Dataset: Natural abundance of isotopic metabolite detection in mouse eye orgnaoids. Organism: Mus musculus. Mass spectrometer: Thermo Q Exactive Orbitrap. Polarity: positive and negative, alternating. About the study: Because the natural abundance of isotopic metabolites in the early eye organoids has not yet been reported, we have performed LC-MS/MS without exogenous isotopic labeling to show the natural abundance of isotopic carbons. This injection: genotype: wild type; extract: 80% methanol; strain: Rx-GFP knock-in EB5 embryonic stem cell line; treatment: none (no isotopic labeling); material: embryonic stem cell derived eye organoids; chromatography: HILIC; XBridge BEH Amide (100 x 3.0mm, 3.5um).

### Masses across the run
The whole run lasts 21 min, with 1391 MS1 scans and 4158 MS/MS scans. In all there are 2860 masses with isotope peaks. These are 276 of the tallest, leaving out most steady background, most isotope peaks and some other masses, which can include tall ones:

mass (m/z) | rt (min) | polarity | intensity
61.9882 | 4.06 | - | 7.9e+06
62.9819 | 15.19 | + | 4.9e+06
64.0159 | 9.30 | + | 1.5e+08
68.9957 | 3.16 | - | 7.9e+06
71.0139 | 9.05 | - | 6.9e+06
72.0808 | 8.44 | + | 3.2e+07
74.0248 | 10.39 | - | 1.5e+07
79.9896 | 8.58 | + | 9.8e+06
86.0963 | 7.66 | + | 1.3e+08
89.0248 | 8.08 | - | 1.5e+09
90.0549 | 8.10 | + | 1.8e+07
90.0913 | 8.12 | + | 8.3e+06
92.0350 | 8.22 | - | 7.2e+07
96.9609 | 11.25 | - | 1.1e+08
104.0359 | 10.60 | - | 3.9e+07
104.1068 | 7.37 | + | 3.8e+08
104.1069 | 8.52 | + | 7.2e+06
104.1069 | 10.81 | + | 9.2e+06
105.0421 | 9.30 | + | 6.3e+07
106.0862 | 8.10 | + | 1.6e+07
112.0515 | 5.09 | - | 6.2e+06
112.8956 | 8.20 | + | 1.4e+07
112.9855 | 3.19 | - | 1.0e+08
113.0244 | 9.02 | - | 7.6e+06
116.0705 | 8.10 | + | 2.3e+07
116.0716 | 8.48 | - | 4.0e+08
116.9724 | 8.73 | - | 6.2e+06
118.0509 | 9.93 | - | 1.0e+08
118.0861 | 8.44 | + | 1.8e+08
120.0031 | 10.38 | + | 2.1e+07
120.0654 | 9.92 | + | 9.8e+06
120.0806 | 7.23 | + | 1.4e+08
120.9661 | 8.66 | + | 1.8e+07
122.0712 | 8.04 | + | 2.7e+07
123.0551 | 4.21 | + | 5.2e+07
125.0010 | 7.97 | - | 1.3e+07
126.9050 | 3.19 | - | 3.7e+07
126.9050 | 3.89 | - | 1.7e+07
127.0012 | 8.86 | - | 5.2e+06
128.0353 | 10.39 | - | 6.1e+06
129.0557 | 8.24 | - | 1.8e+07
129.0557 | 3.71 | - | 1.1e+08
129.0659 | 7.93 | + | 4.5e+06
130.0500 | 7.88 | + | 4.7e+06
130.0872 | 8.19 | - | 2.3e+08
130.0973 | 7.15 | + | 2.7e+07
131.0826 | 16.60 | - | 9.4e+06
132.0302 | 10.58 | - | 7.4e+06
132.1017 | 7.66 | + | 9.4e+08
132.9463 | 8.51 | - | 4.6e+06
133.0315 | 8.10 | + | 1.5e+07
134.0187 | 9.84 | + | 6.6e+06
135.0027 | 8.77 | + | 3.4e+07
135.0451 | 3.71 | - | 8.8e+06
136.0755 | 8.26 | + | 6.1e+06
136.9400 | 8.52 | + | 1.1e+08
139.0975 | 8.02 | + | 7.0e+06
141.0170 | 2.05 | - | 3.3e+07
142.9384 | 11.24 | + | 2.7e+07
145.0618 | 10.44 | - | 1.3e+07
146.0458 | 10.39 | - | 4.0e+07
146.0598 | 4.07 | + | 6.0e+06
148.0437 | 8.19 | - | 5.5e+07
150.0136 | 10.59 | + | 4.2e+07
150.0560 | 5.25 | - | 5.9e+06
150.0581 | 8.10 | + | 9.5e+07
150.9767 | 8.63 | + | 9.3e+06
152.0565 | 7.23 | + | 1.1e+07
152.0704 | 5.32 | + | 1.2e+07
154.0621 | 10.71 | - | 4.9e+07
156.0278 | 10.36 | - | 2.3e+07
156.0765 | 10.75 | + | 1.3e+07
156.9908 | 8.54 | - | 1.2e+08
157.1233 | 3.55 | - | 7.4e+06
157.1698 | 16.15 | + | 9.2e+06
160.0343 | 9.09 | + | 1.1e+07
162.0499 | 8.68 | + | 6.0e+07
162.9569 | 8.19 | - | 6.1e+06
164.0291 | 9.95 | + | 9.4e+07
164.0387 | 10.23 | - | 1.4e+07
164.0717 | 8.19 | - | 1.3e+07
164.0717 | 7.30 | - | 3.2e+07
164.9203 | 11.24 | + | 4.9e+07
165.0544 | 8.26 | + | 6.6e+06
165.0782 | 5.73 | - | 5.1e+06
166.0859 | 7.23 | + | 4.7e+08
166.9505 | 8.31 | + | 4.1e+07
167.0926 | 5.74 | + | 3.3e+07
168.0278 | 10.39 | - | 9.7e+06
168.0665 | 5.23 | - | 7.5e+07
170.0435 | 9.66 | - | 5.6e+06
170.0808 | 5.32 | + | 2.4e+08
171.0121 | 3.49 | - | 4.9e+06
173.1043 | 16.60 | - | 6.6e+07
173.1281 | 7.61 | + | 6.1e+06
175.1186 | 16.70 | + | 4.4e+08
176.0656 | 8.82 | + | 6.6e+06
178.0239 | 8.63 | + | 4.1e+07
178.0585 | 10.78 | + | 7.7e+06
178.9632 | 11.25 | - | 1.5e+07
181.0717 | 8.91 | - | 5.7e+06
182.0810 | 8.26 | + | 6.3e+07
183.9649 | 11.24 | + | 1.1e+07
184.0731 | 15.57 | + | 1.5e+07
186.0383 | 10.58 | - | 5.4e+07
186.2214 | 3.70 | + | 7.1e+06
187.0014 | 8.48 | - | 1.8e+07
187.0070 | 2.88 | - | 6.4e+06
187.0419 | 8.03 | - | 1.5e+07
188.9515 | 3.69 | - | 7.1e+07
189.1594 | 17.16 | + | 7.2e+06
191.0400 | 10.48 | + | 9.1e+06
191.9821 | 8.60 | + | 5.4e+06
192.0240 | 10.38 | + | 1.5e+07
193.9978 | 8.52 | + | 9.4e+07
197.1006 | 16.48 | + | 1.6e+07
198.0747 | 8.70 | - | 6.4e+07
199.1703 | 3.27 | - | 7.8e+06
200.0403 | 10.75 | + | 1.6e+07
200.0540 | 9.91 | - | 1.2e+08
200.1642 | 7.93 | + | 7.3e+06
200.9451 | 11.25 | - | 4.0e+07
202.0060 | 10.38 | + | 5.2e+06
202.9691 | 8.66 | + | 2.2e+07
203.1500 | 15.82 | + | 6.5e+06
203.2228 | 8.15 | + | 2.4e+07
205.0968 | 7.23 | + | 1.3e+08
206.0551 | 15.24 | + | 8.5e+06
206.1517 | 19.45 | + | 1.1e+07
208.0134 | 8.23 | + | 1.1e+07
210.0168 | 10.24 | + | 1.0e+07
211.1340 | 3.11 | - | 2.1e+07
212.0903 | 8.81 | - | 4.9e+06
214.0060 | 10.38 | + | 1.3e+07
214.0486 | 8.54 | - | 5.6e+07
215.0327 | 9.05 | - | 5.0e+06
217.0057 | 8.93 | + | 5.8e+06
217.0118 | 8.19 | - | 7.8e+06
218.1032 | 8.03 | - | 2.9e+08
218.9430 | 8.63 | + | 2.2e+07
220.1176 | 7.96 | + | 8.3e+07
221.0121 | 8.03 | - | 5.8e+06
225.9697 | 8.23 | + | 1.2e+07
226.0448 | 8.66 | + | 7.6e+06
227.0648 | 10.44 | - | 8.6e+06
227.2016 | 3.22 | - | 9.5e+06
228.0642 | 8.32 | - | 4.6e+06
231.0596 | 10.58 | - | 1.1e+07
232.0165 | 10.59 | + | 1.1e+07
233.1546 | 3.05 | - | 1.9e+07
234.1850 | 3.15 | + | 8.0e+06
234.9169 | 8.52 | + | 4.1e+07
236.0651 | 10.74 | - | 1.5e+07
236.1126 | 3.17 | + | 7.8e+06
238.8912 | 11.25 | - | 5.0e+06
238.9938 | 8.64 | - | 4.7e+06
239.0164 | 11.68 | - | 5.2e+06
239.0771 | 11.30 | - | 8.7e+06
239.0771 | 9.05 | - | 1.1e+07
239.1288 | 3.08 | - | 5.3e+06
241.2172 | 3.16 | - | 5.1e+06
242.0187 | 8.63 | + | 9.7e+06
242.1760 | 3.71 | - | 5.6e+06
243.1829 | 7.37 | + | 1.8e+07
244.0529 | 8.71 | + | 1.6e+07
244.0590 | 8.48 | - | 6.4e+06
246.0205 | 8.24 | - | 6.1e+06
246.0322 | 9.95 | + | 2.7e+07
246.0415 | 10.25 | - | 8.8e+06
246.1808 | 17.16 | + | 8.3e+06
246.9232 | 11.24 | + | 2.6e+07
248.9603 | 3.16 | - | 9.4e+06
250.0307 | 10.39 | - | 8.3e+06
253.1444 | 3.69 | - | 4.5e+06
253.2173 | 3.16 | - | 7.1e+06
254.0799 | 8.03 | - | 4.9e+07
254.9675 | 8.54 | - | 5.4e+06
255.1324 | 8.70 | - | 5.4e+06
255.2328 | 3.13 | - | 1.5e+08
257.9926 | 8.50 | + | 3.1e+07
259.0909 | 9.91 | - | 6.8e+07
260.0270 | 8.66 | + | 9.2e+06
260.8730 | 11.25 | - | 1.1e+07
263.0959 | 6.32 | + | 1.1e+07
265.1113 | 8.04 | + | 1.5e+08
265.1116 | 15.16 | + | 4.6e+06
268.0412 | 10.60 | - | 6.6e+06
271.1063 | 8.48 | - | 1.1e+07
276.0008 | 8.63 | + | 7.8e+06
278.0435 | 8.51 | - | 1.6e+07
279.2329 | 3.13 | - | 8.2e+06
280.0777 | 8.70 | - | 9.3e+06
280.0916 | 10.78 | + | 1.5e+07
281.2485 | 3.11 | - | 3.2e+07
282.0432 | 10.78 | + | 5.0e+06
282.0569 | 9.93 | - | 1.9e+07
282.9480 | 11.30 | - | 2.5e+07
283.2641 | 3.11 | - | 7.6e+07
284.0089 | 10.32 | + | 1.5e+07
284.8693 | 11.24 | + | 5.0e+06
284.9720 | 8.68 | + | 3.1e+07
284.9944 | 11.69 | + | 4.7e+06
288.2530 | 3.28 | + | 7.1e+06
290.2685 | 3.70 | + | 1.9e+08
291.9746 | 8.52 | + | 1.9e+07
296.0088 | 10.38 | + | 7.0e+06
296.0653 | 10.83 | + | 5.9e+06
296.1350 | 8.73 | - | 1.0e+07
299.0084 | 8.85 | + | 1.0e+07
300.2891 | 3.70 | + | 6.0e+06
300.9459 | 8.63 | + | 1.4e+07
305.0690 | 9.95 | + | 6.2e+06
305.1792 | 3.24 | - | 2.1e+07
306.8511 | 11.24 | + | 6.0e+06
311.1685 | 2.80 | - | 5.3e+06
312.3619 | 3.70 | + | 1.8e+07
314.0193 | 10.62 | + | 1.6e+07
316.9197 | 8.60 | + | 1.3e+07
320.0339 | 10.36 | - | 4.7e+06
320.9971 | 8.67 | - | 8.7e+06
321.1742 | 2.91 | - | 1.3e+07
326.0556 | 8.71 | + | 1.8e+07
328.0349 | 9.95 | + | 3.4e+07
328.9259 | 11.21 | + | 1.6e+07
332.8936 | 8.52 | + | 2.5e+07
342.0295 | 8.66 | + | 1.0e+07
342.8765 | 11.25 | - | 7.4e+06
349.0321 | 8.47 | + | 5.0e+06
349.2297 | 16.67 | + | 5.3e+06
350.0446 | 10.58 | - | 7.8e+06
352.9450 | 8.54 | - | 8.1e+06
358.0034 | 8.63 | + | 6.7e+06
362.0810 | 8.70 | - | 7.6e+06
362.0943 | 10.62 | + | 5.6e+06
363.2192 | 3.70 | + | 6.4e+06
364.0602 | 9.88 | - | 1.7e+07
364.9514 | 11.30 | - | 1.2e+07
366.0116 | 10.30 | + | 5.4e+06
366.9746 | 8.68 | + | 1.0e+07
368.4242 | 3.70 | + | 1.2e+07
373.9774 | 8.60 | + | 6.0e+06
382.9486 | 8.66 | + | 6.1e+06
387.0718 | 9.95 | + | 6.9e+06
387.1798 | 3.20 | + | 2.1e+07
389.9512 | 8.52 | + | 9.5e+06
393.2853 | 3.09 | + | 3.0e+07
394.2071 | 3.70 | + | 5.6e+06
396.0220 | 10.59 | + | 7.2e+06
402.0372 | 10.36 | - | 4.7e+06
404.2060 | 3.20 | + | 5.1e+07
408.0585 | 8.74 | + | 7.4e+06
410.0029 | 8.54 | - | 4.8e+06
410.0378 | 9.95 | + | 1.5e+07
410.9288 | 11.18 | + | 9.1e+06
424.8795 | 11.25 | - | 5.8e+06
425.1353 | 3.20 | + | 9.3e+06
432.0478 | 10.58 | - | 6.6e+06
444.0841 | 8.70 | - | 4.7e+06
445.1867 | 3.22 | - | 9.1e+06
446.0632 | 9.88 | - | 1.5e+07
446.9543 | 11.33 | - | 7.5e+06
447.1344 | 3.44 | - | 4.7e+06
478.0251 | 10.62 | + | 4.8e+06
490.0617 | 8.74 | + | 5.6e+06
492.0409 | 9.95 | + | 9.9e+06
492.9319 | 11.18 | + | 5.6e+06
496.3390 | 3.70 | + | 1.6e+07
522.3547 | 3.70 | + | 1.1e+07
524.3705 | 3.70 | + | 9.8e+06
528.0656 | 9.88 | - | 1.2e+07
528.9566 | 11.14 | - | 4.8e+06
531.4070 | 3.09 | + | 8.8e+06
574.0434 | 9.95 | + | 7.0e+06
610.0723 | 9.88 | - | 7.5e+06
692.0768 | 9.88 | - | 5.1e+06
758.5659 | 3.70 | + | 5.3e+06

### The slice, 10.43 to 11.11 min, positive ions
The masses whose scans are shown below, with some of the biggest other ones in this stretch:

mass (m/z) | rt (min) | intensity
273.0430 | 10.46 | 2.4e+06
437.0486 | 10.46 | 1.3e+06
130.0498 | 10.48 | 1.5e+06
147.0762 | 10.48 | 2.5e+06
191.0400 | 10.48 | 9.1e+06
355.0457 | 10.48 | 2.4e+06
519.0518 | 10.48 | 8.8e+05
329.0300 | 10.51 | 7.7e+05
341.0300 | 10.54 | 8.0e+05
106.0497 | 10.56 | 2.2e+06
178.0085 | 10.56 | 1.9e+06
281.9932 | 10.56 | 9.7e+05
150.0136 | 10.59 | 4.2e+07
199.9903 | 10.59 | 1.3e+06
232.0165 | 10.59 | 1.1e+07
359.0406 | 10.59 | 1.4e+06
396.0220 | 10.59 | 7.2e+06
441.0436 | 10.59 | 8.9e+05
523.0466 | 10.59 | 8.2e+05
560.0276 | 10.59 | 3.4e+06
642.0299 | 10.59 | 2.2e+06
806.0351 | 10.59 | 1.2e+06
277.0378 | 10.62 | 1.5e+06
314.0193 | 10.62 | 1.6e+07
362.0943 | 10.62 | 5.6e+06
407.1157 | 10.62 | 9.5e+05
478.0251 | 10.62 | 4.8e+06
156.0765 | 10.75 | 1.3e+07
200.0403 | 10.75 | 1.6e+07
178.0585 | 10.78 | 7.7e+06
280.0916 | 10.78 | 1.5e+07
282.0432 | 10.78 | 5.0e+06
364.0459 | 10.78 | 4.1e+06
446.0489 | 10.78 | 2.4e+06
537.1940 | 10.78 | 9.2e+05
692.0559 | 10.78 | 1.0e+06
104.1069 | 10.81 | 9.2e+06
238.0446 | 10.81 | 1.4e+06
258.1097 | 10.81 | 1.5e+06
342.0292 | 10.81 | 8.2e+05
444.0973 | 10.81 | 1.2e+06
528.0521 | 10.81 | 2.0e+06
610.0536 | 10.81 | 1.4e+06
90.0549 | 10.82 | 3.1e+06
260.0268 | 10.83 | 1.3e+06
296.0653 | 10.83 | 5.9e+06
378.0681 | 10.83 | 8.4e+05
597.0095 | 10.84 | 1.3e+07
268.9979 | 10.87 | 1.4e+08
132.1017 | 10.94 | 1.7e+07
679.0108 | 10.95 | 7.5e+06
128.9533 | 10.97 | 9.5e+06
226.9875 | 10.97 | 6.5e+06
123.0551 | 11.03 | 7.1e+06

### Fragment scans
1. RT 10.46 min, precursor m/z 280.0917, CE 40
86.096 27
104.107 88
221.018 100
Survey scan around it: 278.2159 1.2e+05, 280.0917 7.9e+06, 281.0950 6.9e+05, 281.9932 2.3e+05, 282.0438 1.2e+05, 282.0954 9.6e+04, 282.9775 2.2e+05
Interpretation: [M+Na]+ of Glycero-3-phosphocholine (C8H20NO6P); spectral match. C[N+](C)(C)CCOP(=O)([O-])OCC(O)CO.
Peaks: m/z 221.018 C5H11NaO6P+ (piece *CCOP(=O)([O-])OCC(O)CO); m/z 104.107 C5H14NO+ choline; m/z 86.096 C5H12N+

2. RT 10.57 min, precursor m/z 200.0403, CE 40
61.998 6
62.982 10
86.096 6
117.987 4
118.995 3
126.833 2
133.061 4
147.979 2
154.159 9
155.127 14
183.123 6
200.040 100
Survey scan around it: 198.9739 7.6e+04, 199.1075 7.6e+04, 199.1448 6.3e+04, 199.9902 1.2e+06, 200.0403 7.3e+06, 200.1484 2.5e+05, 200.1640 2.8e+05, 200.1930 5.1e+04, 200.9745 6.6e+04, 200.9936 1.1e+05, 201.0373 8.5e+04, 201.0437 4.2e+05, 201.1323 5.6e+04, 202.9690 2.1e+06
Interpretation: Unknown.

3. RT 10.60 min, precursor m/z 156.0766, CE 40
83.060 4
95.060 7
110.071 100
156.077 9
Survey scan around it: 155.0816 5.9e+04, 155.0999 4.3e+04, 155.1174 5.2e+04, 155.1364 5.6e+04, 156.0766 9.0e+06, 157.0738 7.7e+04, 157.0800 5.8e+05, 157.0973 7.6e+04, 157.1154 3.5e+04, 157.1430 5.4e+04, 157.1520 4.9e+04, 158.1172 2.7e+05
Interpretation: [M+H]+, C6H9N3O2, NC(Cc1cnc[nH]1)C(=O)O, histidine [level 2] Isomers are not excluded.
Peaks: m/z 156.077 precursor; m/z 110.071 C5H8N3+ histidine immonium; m/z 95.060 C5H7N2+ (loss of CH3NO2); m/z 83.060 C4H7N2+ (piece *Cc1cnc[nH]1)

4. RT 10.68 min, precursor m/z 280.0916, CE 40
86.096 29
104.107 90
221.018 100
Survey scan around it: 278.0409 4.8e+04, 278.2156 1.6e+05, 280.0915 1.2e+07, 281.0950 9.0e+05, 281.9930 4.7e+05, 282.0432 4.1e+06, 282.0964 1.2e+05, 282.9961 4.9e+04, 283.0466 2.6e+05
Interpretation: [M+Na]+ of Glycero-3-phosphocholine (C8H20NO6P); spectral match. C[N+](C)(C)CCOP(=O)([O-])OCC(O)CO Isomers are not excluded.
Peaks: m/z 221.018 C5H11NaO6P+ (piece *CCOP(=O)([O-])OCC(O)CO); m/z 104.107 C5H14NO+ choline; m/z 86.096 C5H12N+

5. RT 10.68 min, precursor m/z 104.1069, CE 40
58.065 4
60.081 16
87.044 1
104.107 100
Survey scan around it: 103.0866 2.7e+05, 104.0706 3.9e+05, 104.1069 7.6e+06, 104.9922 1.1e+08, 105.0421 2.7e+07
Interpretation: This mass peaks at the same time as that of scan 1, whose fragments include this mass, so it may be a piece broken off in the ion source. From this scan alone: Ion formula C5H14NO+; adduct and structure open. (p = 1.00). Likely class: Organonitrogen compounds. Possibly formed in the source.
Peaks: m/z 104.107 precursor; m/z 60.081 C3H10N+ (loss of C2H4O); m/z 58.065 C3H8N+ (loss of C2H6O)

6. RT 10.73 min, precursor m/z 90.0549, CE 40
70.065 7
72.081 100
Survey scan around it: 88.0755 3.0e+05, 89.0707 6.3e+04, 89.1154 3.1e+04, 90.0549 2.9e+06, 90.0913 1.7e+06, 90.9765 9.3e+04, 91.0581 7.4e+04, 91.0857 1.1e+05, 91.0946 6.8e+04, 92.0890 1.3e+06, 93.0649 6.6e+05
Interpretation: Best ion formula, uncertain: C3H8NO2+. Much of the strong signal is not assigned to this ion.

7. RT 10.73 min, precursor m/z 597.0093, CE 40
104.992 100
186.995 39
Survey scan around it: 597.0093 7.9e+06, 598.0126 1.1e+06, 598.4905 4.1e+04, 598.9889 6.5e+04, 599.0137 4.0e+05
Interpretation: Probably not a sample metabolite as such: salt cluster ion, C14H21O14Na8+. (p = 0.92)

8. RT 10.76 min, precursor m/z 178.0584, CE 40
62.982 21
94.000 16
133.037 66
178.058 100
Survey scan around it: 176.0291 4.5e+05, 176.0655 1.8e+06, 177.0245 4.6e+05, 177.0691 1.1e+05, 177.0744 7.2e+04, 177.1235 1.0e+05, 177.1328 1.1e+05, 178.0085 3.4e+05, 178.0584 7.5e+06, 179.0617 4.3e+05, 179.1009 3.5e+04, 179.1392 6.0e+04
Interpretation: Appears at about the same time as scan 3, and together they fit one molecule, C6H9N3O2, as [M+H]+ there and [M+Na]+ here. That would make the ion C6H9N3NaO2+.
Possible structures for C6H9N3O2 [M+Na]+ (probability): histidine, NC(Cc1c[nH]cn1)C(=O)O (0.34); other (0.66)
Peaks: m/z 178.058 precursor; m/z 133.037 C5H6N2NaO+ (loss of CH3NO)

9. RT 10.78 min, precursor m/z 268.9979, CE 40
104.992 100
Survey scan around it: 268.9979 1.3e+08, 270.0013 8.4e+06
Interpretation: Probably not a sample metabolite as such: salt cluster ion, C6H9O6Na4+. A better scan would help confirm this. (p = 0.95)

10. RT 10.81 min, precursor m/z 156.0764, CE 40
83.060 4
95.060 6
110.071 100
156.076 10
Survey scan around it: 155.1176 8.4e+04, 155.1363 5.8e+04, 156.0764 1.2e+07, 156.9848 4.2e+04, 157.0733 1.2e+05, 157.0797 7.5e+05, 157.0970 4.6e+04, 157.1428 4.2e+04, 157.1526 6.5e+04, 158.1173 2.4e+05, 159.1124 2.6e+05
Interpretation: Tentatively histidine, NC(Cc1c[nH]cn1)C(=O)O (C6H9N3O2, [M+H]+). (p = 0.55).
Possible structures for C6H9N3O2 [M+H]+ (probability): histidine, NC(Cc1c[nH]cn1)C(=O)O (0.55); other (0.45)
Peaks: m/z 156.076 precursor; m/z 110.071 C5H8N3+ (loss of CH2O2); m/z 95.060 C5H7N2+ (loss of CH3NO2); m/z 83.060 C4H7N2+ (loss of C2H3NO2)

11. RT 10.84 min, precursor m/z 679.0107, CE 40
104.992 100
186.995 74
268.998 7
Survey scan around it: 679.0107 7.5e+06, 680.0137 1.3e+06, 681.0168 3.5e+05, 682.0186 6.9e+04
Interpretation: Probably not a sample metabolite as such: salt cluster ion, C16H24O16Na9+. (p = 0.62)

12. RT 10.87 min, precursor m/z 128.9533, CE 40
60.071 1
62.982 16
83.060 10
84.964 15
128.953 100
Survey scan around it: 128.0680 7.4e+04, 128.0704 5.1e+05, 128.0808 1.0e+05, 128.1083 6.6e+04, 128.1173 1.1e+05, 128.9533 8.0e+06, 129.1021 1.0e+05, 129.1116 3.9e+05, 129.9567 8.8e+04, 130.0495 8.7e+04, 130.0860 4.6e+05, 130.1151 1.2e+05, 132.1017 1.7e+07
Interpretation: Likely inorganic or metal-containing ion. (p = 0.80)

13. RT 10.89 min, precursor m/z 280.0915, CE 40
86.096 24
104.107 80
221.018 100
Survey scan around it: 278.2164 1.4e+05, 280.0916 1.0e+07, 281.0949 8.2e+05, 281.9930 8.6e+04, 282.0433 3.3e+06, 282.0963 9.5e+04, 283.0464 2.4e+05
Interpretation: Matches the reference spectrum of Glycero-3-phosphocholine. Formula C8H20NO6P, ion [M+Na]+, structure C[N+](C)(C)CCOP(=O)([O-])OCC(O)CO. No standard was run, so an isomer is possible.
Peaks: m/z 221.018 C5H11NaO6P+ (piece *CCOP(=O)([O-])OCC(O)CO); m/z 104.107 C5H14NO+ choline; m/z 86.096 C5H12N+

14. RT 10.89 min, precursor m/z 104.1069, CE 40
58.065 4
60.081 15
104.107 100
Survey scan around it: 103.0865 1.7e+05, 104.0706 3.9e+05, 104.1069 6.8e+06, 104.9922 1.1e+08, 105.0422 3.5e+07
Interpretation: This mass peaks at the same time as that of scan 1, which has this ion among its fragments, so it may be a piece broken off in the ion source. Going by this scan only: Ion formula C5H14NO+; adduct and structure open. (p = 1.00). Likely class: Organonitrogen compounds. Possibly formed in the source.
Peaks: m/z 104.107 precursor; m/z 60.081 C3H10N+ (loss of C2H4O); m/z 58.065 C3H8N+ (loss of C2H6O)

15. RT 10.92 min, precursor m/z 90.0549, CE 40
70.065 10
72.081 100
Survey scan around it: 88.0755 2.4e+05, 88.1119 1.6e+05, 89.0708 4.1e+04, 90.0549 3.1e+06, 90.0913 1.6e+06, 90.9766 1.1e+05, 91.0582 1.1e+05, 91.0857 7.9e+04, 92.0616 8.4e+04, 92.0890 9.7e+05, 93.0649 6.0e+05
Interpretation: Ion formula C3H8NO2+; adduct and structure open. Much of the strong signal is not assigned to this ion.

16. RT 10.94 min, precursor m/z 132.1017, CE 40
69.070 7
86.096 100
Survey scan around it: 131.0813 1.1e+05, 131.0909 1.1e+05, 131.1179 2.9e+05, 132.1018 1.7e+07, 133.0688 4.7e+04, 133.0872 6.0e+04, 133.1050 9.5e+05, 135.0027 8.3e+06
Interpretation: Likely formula C6H13NO2 ([M+H]+, ion C6H14NO2+). (p = 0.99).
Possible structures for C6H13NO2 [M+H]+ (probability): Isoleucine, CCC(C)C(N)C(=O)O (0.23); Leucine, CC(C)CC(N)C(=O)O (0.12); Norleucine, CCCCC(N)C(=O)O (0.04); other (0.61)
Peaks: m/z 86.096 C5H12N+ (loss of CH2O2); m/z 69.070 C5H9+ (loss of CH5NO2)

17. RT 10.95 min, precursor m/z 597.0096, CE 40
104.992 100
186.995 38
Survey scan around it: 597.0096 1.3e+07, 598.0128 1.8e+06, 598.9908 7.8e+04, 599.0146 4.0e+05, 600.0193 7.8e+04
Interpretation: Probably not a sample metabolite as such: salt cluster ion, C14H21O14Na8+. (p = 0.92)

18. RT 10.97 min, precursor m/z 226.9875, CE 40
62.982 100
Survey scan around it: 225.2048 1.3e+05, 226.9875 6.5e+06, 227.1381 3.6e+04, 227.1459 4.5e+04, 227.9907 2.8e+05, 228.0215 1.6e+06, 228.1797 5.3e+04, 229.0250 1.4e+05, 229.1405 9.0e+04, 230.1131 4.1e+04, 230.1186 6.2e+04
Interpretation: Probably not a sample metabolite as such: salt cluster ion, C4H7O5Na4+. (p = 0.97)

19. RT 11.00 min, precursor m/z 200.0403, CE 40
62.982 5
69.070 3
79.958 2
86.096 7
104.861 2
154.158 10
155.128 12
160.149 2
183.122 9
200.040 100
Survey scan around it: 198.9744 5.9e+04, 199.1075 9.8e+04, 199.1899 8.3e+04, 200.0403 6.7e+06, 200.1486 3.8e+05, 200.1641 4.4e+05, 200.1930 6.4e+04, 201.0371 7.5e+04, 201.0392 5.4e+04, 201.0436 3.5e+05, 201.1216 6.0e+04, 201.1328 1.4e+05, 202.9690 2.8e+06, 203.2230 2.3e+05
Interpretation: This mass peaks at the same time as that of scan 3, and together they fit one molecule, C6H9N3O2, as [M+H]+ there and [M+2Na-H]+ here. From this scan alone: No confident match or formula.

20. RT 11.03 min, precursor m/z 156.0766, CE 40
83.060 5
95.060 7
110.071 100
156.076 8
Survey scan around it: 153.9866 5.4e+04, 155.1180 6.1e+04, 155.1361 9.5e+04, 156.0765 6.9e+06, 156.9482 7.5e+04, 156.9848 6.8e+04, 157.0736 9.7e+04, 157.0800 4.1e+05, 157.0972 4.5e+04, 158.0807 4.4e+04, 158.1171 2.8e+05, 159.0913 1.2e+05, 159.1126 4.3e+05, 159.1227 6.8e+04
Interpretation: histidine, C6H9N3O2, [M+H]+, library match (level 2). SMILES NC(Cc1cnc[nH]1)C(=O)O.
Peaks: m/z 156.076 precursor; m/z 110.071 C5H8N3+ histidine immonium; m/z 95.060 C5H7N2+ (loss of CH3NO2); m/z 83.060 C4H7N2+ (piece *Cc1cnc[nH]1)

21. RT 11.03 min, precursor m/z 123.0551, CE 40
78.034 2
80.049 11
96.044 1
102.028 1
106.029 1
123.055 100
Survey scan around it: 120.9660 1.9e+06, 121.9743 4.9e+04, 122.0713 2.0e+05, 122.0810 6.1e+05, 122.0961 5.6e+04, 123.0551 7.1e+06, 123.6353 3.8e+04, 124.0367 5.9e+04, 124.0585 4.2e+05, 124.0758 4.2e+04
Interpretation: Tentatively Nicotinamide, NC(=O)c1cccnc1 (C6H6N2O, [M+H]+). (p = 0.61).
Possible structures for C6H6N2O [M+H]+ (probability): Nicotinamide, NC(=O)c1cccnc1 (0.61); other (0.39)
Peaks: m/z 123.055 precursor; m/z 106.029 C6H4NO+ (loss of NH3); m/z 96.044 C5H6NO+ (loss of HCN); m/z 80.049 C5H6N+ (loss of HNCO); m/z 78.034 C5H4N+ (loss of CH3NO)

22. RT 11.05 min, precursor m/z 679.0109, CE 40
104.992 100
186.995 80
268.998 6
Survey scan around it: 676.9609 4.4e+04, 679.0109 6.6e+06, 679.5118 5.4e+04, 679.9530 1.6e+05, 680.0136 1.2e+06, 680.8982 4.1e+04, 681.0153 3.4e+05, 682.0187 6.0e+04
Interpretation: Probably not a sample metabolite as such: salt cluster ion, C16H24O16Na9+. (p = 0.62)

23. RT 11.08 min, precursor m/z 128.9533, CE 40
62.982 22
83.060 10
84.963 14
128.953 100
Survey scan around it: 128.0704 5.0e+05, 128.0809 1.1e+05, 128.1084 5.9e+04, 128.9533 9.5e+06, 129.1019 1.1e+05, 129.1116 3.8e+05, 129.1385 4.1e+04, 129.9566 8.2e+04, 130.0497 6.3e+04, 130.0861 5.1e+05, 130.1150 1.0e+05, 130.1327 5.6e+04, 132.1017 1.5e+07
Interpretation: Likely inorganic or metal-containing ion. (p = 0.80)

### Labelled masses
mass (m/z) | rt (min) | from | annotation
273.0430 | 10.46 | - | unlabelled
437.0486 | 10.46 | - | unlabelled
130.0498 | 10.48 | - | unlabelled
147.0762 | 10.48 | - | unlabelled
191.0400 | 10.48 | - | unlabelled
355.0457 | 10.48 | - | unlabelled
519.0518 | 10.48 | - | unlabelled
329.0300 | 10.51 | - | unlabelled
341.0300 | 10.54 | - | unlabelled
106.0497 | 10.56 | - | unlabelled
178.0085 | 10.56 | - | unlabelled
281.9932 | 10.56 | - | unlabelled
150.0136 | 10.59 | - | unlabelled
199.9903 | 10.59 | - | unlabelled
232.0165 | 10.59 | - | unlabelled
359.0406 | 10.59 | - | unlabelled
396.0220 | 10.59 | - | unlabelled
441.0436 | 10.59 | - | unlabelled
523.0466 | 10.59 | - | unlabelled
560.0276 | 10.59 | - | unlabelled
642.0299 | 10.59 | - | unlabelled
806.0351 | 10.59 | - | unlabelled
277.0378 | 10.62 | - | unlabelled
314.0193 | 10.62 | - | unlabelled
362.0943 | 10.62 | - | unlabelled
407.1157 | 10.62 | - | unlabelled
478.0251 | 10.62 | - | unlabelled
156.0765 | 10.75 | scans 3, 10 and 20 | putatively histidine, C6H9N3O2 [M+H]+
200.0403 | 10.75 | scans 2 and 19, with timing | probably [M+2Na-H]+ of the molecule that gives 156.0765 (putatively histidine)
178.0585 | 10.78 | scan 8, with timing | probably [M+Na]+ of the molecule that gives 156.0765 (putatively histidine)
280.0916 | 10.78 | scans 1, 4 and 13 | putatively Glycero-3-phosphocholine, C8H20NO6P [M+Na]+
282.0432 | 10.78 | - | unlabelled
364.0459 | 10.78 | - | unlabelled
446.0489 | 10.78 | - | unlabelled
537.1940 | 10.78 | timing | probably [2M+Na]+ of the molecule that gives 280.0916 (putatively Glycero-3-phosphocholine)
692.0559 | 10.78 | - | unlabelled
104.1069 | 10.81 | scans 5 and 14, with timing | C5H14NO+, probably an in-source fragment of the molecule that gives 280.0916 (putatively Glycero-3-phosphocholine)
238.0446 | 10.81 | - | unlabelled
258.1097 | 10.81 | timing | probably [M+H]+ of the molecule that gives 280.0916 (putatively Glycero-3-phosphocholine)
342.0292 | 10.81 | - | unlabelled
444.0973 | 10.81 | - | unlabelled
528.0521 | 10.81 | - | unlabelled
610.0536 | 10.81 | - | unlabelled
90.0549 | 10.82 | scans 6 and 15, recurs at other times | tentatively C3H8NO2+ (the spectrum may be mixed) (perhaps background, or a peak's tail)
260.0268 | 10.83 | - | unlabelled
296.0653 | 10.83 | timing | probably [M+K]+ of the molecule that gives 280.0916 (putatively Glycero-3-phosphocholine)
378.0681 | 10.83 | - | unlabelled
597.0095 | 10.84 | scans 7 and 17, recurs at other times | probably a salt cluster ion (perhaps background, or a peak's tail)
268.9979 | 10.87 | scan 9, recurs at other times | probably a salt cluster ion (perhaps background, or a peak's tail)
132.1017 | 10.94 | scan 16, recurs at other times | probably C6H13NO2 [M+H]+ (perhaps background, or a peak's tail)
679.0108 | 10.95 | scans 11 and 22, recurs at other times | probably a salt cluster ion (perhaps background, or a peak's tail)
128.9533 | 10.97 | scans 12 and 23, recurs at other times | probably an inorganic or metal-containing ion (perhaps background, or a peak's tail)
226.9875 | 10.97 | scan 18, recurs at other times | probably a salt cluster ion (perhaps background, or a peak's tail)
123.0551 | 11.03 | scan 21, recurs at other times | tentatively Nicotinamide, C6H6N2O [M+H]+ (perhaps background, or a peak's tail)

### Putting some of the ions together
- At 10.75 min, 3 masses probably come from one molecule, putatively histidine (C6H9N3O2): 156.0765 [M+H]+, 178.0585 [M+Na]+ and 200.0403 [M+2Na-H]+.
- At 10.78 min, 5 masses probably come from one molecule, putatively Glycero-3-phosphocholine (C8H20NO6P): 280.0916 [M+Na]+, 258.1097 [M+H]+, 296.0653 [M+K]+, 537.1940 [2M+Na]+ and 104.1069 fragment.